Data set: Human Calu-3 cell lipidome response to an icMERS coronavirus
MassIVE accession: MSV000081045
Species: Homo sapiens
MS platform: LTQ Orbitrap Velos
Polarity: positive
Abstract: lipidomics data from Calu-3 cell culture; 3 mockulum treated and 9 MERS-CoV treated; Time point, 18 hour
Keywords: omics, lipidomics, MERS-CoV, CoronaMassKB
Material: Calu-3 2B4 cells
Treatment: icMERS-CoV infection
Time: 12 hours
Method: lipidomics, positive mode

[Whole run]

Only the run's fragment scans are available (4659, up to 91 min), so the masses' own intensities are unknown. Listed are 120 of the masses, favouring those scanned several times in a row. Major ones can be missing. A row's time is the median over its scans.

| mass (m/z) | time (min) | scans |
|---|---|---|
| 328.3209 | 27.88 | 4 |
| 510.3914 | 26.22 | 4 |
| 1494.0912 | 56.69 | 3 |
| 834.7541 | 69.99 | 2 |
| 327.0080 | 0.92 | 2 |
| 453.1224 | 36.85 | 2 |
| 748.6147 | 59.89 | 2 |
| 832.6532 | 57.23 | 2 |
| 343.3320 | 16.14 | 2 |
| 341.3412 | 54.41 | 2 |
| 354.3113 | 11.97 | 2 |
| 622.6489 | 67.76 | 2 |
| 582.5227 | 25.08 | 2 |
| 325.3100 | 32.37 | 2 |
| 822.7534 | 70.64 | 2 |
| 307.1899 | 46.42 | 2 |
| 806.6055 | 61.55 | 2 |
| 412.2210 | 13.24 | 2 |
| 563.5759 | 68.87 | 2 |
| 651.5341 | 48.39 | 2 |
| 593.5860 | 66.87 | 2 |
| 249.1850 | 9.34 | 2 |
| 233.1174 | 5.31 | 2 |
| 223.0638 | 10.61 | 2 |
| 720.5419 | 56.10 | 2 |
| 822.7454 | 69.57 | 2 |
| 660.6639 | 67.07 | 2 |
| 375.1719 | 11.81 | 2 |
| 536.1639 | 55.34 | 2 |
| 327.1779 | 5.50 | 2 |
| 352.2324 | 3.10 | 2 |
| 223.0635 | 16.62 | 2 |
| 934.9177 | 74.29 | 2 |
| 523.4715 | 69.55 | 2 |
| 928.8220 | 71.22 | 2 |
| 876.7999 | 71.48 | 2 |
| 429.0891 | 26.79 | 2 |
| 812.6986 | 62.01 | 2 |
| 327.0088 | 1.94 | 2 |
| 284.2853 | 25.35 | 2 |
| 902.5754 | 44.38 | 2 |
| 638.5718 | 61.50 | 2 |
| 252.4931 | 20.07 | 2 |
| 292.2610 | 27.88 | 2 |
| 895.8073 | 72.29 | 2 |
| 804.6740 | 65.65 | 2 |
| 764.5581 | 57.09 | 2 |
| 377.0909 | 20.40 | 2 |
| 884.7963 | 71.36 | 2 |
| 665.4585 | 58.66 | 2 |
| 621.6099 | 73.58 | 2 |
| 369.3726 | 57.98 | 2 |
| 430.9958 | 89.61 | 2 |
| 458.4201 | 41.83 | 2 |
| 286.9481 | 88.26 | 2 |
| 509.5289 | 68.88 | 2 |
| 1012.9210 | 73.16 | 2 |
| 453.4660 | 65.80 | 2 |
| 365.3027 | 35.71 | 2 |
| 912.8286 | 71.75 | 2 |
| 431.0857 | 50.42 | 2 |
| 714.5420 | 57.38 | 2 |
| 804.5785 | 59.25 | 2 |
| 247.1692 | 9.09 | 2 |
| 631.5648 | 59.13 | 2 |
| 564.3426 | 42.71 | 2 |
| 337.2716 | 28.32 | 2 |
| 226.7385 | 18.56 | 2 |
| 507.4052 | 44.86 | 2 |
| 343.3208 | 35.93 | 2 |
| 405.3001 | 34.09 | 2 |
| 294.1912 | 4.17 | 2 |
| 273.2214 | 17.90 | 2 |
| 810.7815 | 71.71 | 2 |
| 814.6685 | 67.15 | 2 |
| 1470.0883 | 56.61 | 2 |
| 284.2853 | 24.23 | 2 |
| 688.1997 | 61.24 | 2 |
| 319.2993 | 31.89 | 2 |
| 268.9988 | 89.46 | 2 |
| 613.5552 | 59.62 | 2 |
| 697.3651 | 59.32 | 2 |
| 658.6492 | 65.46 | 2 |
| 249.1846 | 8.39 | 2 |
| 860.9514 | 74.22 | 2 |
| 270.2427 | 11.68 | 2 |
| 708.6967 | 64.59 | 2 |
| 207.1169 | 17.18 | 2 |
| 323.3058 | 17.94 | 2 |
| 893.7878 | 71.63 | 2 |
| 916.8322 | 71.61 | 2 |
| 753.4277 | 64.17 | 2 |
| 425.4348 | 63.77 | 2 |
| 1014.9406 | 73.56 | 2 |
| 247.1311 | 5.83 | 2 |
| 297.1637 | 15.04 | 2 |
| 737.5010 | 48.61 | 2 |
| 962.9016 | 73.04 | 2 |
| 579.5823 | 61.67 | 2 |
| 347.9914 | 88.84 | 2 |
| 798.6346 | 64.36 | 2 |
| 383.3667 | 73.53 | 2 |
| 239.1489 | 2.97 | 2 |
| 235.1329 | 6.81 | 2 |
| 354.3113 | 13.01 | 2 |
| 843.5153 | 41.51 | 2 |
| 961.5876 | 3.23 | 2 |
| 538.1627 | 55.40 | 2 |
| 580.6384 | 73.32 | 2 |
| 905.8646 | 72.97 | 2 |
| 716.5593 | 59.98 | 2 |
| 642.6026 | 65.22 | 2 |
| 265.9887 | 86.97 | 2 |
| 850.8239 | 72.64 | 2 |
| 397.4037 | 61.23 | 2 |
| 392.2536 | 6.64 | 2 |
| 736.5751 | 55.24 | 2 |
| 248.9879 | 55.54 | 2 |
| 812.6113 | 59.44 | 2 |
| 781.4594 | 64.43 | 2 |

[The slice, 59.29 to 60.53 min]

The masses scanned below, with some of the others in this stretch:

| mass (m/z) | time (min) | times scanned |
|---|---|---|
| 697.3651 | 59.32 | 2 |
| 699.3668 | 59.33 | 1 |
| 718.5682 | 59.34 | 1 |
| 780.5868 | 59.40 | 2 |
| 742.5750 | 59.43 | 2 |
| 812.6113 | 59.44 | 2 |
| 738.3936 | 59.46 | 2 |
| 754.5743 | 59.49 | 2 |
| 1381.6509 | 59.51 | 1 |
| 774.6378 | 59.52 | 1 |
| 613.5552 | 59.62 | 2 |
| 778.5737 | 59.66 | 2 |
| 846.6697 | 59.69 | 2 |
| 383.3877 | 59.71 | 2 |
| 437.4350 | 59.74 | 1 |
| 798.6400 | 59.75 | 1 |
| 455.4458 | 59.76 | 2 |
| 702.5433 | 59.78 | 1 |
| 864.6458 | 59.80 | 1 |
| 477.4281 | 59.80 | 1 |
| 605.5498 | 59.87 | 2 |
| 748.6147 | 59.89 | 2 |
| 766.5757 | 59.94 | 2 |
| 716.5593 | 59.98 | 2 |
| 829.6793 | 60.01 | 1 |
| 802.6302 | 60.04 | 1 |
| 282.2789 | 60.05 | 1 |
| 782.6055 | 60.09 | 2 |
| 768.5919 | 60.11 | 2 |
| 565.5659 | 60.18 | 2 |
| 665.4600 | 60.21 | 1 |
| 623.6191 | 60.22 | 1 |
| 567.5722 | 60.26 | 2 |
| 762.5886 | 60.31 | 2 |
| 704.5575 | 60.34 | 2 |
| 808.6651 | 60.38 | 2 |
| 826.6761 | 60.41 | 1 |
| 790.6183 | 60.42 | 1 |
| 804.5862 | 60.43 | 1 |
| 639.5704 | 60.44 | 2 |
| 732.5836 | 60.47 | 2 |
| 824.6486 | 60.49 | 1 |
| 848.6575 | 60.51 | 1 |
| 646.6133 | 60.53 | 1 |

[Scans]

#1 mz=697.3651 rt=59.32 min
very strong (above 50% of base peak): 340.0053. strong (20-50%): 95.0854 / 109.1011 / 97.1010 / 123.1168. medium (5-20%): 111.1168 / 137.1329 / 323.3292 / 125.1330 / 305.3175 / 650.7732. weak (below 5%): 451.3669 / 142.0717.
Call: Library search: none. No confident formula. Small ions: 137.1329 C10H17+, 125.1330 C9H17+, 123.1168 C9H15+, 111.1168 C8H15+, 109.1011 C8H13+, 97.1010 C7H13+, 95.0854 C7H11+.

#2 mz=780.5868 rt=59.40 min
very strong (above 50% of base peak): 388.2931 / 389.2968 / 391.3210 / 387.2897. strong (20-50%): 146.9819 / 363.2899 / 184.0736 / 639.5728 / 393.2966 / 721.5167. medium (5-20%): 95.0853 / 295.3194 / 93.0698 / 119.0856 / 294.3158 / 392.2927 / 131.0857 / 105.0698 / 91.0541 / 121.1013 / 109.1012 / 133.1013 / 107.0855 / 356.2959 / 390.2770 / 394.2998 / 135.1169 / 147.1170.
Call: Best ion formula, uncertain: C45H83NO7P+. This scan alone may not settle the call.
Fragment ions: m/z 91.0541 C7H7+; m/z 93.0698 C7H9+; m/z 95.0853 C7H11+; m/z 105.0698 C8H9+; m/z 107.0855 C8H11+; m/z 109.1012 C8H13+; m/z 119.0856 C9H11+; m/z 121.1013 C9H13+; m/z 131.0857 C10H11+; m/z 133.1013 C10H13+; m/z 135.1169 C10H15+; m/z 147.1170 C11H15+; m/z 184.0736 C5H15NO4P+; m/z 294.3158 C20H40N+; m/z 356.2959 C24H38NO+; m/z 363.2899 C23H39O3+; m/z 387.2897 C25H39O3+; m/z 390.2770 C20H41NO4P+; m/z 391.3210 C25H43O3+; m/z 392.2927 C20H43NO4P+; m/z 639.5728 C43H75O3+; m/z 721.5167 C42H74O7P+

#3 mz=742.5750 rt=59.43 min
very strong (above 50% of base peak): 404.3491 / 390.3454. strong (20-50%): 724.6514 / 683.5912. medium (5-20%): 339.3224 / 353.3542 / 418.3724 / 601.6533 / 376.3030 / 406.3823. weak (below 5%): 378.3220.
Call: Best ion formula, uncertain: C42H81NO7P+. This scan alone may not settle the call.

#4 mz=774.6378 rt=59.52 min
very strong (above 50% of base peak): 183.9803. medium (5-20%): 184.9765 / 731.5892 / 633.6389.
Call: Best ion formula, uncertain: C44H89NO7P+.

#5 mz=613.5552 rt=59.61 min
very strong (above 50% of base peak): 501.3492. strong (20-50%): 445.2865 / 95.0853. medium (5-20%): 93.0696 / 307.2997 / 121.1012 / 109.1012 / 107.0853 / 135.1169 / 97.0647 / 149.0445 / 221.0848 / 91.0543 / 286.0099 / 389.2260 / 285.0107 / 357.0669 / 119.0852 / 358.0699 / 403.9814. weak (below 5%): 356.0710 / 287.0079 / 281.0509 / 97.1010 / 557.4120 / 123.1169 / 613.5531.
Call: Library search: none. No confident formula. Small ions: 135.1169 C10H15+, 121.1012 C9H13+, 119.0852 C9H11+, 109.1012 C8H13+, 107.0853 C8H11+, 97.0647 C6H9O+, 95.0853 C7H11+, 93.0696 C7H9+, 91.0543 C7H7+.

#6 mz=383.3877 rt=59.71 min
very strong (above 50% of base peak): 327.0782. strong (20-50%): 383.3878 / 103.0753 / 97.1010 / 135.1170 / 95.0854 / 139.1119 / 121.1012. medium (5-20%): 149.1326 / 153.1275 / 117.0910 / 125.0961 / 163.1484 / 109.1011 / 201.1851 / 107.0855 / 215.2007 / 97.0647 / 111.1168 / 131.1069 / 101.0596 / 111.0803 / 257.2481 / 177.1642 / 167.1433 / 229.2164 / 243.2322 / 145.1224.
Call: C25H51O2+; most likely C25H50O2 as [M+H]+. No structure assigned. Likely class: Fatty Acyls.
Fragment ions: m/z 95.0854 C7H11+; m/z 97.0647 C6H9O+; m/z 97.1010 C7H13+; m/z 101.0596 C5H9O2+; m/z 103.0753 C5H11O2+; m/z 107.0855 C8H11+; m/z 109.1011 C8H13+; m/z 111.0803 C7H11O+; m/z 111.1168 C8H15+; m/z 117.0910 C6H13O2+; m/z 121.1012 C9H13+; m/z 125.0961 C8H13O+; m/z 131.1069 C7H15O2+; m/z 135.1170 C10H15+; m/z 139.1119 C9H15O+; m/z 145.1224 C8H17O2+; m/z 149.1326 C11H17+; m/z 153.1275 C10H17O+; m/z 163.1484 C12H19+; m/z 167.1433 C11H19O+; m/z 177.1642 C13H21+; m/z 201.1851 C12H25O2+; m/z 215.2007 C13H27O2+; m/z 229.2164 C14H29O2+; m/z 243.2322 C15H31O2+; m/z 257.2481 C16H33O2+; m/z 383.3878 C25H51O2+ (precursor)
Possible structures for C25H50O2 [M+H]+ (probability): Methyl tetracosanoate, CCCCCCCCCCCCCCCCCCCCCCCC(=O)OC (38%); none of these (62%)

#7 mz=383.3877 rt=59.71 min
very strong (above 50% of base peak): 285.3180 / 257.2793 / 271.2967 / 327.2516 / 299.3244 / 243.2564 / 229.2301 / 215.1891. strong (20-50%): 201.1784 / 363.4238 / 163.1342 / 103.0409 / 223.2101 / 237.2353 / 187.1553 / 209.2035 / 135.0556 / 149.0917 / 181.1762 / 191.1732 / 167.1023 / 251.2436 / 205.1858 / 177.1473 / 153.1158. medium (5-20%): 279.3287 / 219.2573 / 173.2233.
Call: Best ion formula, uncertain: C25H51O2+. This scan alone may not settle the call. Some main peaks are unassigned, so the spectrum may be mixed.

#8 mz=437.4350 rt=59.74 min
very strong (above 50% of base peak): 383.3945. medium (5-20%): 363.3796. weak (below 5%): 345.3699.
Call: Best ion formula, uncertain: C29H57O2+. This ion alone may not settle the call. Some main peaks are unassigned, so the spectrum may be mixed.

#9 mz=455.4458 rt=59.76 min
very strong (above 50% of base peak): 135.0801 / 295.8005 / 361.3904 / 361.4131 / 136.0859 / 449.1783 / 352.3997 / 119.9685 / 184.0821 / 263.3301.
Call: Best ion formula, uncertain: C29H59O3+. This scan alone may not settle the call.

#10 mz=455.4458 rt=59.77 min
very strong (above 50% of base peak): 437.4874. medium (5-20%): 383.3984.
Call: Best ion formula, uncertain: C29H59O3+. This scan alone may not settle the call. Some main peaks are unassigned, so the spectrum may be mixed.

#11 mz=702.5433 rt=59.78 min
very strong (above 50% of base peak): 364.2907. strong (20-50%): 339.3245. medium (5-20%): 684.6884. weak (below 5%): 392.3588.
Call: A weak lead: PE 34:0, C39H78NO8P, [M+H-H2O]+.
Fragment ions: m/z 339.3245 C22H43O2+

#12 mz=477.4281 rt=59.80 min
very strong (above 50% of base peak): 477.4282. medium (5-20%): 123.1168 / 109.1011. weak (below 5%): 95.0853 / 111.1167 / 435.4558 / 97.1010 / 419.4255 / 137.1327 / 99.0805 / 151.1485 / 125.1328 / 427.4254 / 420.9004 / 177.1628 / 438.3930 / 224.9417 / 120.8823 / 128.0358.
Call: Best ion formula, uncertain: C29H58NaO3+. This ion alone may not settle the call.
Fragment ions: m/z 95.0853 C7H11+; m/z 97.1010 C7H13+; m/z 99.0805 C6H11O+; m/z 109.1011 C8H13+; m/z 111.1167 C8H15+; m/z 123.1168 C9H15+; m/z 125.1328 C9H17+; m/z 137.1327 C10H17+; m/z 151.1485 C11H19+; m/z 419.4255 C29H55O+; m/z 477.4282 C29H58NaO3+ (precursor)

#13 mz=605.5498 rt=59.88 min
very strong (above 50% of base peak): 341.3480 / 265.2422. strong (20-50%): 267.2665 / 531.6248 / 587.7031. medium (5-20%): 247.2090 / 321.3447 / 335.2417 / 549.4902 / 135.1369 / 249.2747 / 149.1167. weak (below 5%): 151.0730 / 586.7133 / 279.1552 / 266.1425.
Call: Best ion formula, uncertain: C39H73O4+. This scan alone may not settle the call.

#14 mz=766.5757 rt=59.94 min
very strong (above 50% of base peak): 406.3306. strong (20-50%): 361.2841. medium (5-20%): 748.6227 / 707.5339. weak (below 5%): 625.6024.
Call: Composition C44H81NO7P+; not identified further. Likely class: Glycerophospholipids. This scan alone may not settle the call.
Fragment ions: m/z 406.3306 C25H44NO3+

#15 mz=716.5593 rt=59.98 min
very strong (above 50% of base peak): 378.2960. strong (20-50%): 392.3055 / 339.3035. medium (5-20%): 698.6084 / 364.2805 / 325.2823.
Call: Composition C40H79NO7P+; not identified further. This scan alone may not settle the call.

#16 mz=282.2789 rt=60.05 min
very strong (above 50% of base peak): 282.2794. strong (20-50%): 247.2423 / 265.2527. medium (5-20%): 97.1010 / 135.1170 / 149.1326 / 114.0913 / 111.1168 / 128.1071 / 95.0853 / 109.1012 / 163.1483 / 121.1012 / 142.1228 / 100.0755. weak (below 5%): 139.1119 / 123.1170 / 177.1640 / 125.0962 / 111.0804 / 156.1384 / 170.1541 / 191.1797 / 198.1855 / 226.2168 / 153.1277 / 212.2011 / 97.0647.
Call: A weak lead: FA 18:1 amide, C18H35NO, [M+H]+.
Fragment ions: m/z 95.0853 C7H11+; m/z 97.0647 C6H9O+; m/z 97.1010 C7H13+; m/z 100.0755 C5H10NO+; m/z 109.1012 C8H13+; m/z 111.0804 C7H11O+; m/z 111.1168 C8H15+; m/z 114.0913 C6H12NO+; m/z 121.1012 C9H13+; m/z 123.1170 C9H15+; m/z 125.0962 C8H13O+; m/z 128.1071 C7H14NO+; m/z 135.1170 C10H15+; m/z 139.1119 C9H15O+; m/z 142.1228 C8H16NO+; m/z 149.1326 C11H17+; m/z 153.1277 C10H17O+; m/z 156.1384 C9H18NO+; m/z 170.1541 C10H20NO+; m/z 198.1855 C12H24NO+; m/z 212.2011 C13H26NO+; m/z 226.2168 C14H28NO+; m/z 247.2423 C18H31+; m/z 265.2527 C18H33O+; m/z 282.2794 C18H36NO+ (precursor)

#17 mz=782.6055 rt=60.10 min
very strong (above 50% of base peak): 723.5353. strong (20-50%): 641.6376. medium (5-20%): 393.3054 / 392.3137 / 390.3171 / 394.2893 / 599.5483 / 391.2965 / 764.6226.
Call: Best ion formula, uncertain: C45H85NO7P+. This scan alone may not settle the call.
Fragment ions: m/z 390.3171 C28H40N+; m/z 391.2965 C21H44O4P+; m/z 723.5353 C42H76O7P+

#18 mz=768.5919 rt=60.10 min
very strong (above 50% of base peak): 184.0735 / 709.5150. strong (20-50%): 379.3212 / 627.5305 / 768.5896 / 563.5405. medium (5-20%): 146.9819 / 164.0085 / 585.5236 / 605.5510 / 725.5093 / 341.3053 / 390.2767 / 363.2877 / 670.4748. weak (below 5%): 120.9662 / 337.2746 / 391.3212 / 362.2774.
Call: A weak lead: PC 36:2, C44H84NO8P, [M+H-H2O]+. This scan alone may not settle the call.
Fragment ions: m/z 184.0735 C5H15NO4P+; m/z 337.2746 C21H37O3+; m/z 341.3053 C21H41O3+; m/z 379.3212 C24H43O3+; m/z 390.2767 C20H41NO4P+; m/z 391.3212 C25H43O3+; m/z 563.5405 C37H71O3+; m/z 585.5236 C39H69O3+; m/z 605.5510 C39H73O4+; m/z 709.5150 C41H74O7P+; m/z 768.5896 C44H83NO7P+ (precursor)

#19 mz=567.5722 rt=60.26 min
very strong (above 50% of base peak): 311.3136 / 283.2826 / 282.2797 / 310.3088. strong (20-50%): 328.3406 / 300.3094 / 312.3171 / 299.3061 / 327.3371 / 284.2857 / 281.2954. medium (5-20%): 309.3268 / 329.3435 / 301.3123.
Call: Composition C36H73N2O2+; not identified further. What was isolated is the M+2 isotope of that ion.

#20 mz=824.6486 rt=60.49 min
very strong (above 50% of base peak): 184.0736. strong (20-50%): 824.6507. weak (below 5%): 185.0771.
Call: [M+H]+ of PC O-40:4, C48H90NO7P (rule-based lipid annotation).
Fragment ions: m/z 184.0736 C5H15NO4P+; m/z 824.6507 C48H91NO7P+ (precursor)

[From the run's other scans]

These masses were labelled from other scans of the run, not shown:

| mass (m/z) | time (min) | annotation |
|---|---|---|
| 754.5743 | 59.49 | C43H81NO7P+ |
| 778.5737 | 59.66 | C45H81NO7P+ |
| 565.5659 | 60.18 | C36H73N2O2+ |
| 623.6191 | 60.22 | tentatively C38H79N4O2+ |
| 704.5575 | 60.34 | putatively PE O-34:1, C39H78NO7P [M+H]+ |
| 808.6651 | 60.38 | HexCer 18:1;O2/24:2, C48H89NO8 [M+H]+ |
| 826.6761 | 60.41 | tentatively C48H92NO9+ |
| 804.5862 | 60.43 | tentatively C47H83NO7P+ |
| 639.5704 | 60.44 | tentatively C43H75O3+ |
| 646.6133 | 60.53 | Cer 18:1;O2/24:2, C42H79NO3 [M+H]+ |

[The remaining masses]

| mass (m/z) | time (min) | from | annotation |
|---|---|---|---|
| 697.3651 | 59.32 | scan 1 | unlabelled |
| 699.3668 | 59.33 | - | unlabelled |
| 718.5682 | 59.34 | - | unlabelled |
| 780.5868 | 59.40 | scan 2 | tentatively C45H83NO7P+ |
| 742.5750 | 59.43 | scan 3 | tentatively C42H81NO7P+ |
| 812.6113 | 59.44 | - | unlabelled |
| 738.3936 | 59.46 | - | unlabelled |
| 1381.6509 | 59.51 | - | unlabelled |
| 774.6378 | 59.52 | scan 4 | tentatively C44H89NO7P+ |
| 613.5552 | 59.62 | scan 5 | unlabelled |
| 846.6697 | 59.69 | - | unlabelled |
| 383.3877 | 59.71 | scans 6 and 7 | probably C25H50O2 [M+H]+ |
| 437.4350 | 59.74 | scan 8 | tentatively C29H57O2+ (the spectrum may be mixed) |
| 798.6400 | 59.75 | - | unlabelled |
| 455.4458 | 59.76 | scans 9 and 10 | tentatively C29H59O3+ |
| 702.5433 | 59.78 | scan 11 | tentatively PE 34:0, C39H78NO8P [M+H-H2O]+ |
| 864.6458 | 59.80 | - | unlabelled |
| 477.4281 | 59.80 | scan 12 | tentatively C29H58NaO3+ |
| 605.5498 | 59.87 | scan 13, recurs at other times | tentatively C39H73O4+ (perhaps background, or a peak's tail) |
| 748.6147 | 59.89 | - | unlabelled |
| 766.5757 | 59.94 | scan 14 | probably C44H81NO7P+ |
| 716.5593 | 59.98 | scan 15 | probably C40H79NO7P+ |
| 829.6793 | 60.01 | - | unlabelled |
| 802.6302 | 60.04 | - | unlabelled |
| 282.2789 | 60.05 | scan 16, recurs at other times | tentatively FA 18:1 amide, C18H35NO [M+H]+, usually a lab contaminant (perhaps background, or a peak's tail) |
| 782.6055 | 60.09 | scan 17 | tentatively C45H85NO7P+ |
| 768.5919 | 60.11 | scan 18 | tentatively PC 36:2, C44H84NO8P [M+H-H2O]+ |
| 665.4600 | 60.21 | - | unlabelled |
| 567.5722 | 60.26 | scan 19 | perhaps an isotope peak of C36H73N2O2+ |
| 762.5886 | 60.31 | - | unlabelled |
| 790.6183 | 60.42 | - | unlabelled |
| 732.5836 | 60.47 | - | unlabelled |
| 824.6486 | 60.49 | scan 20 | PC O-40:4, C48H90NO7P [M+H]+ |
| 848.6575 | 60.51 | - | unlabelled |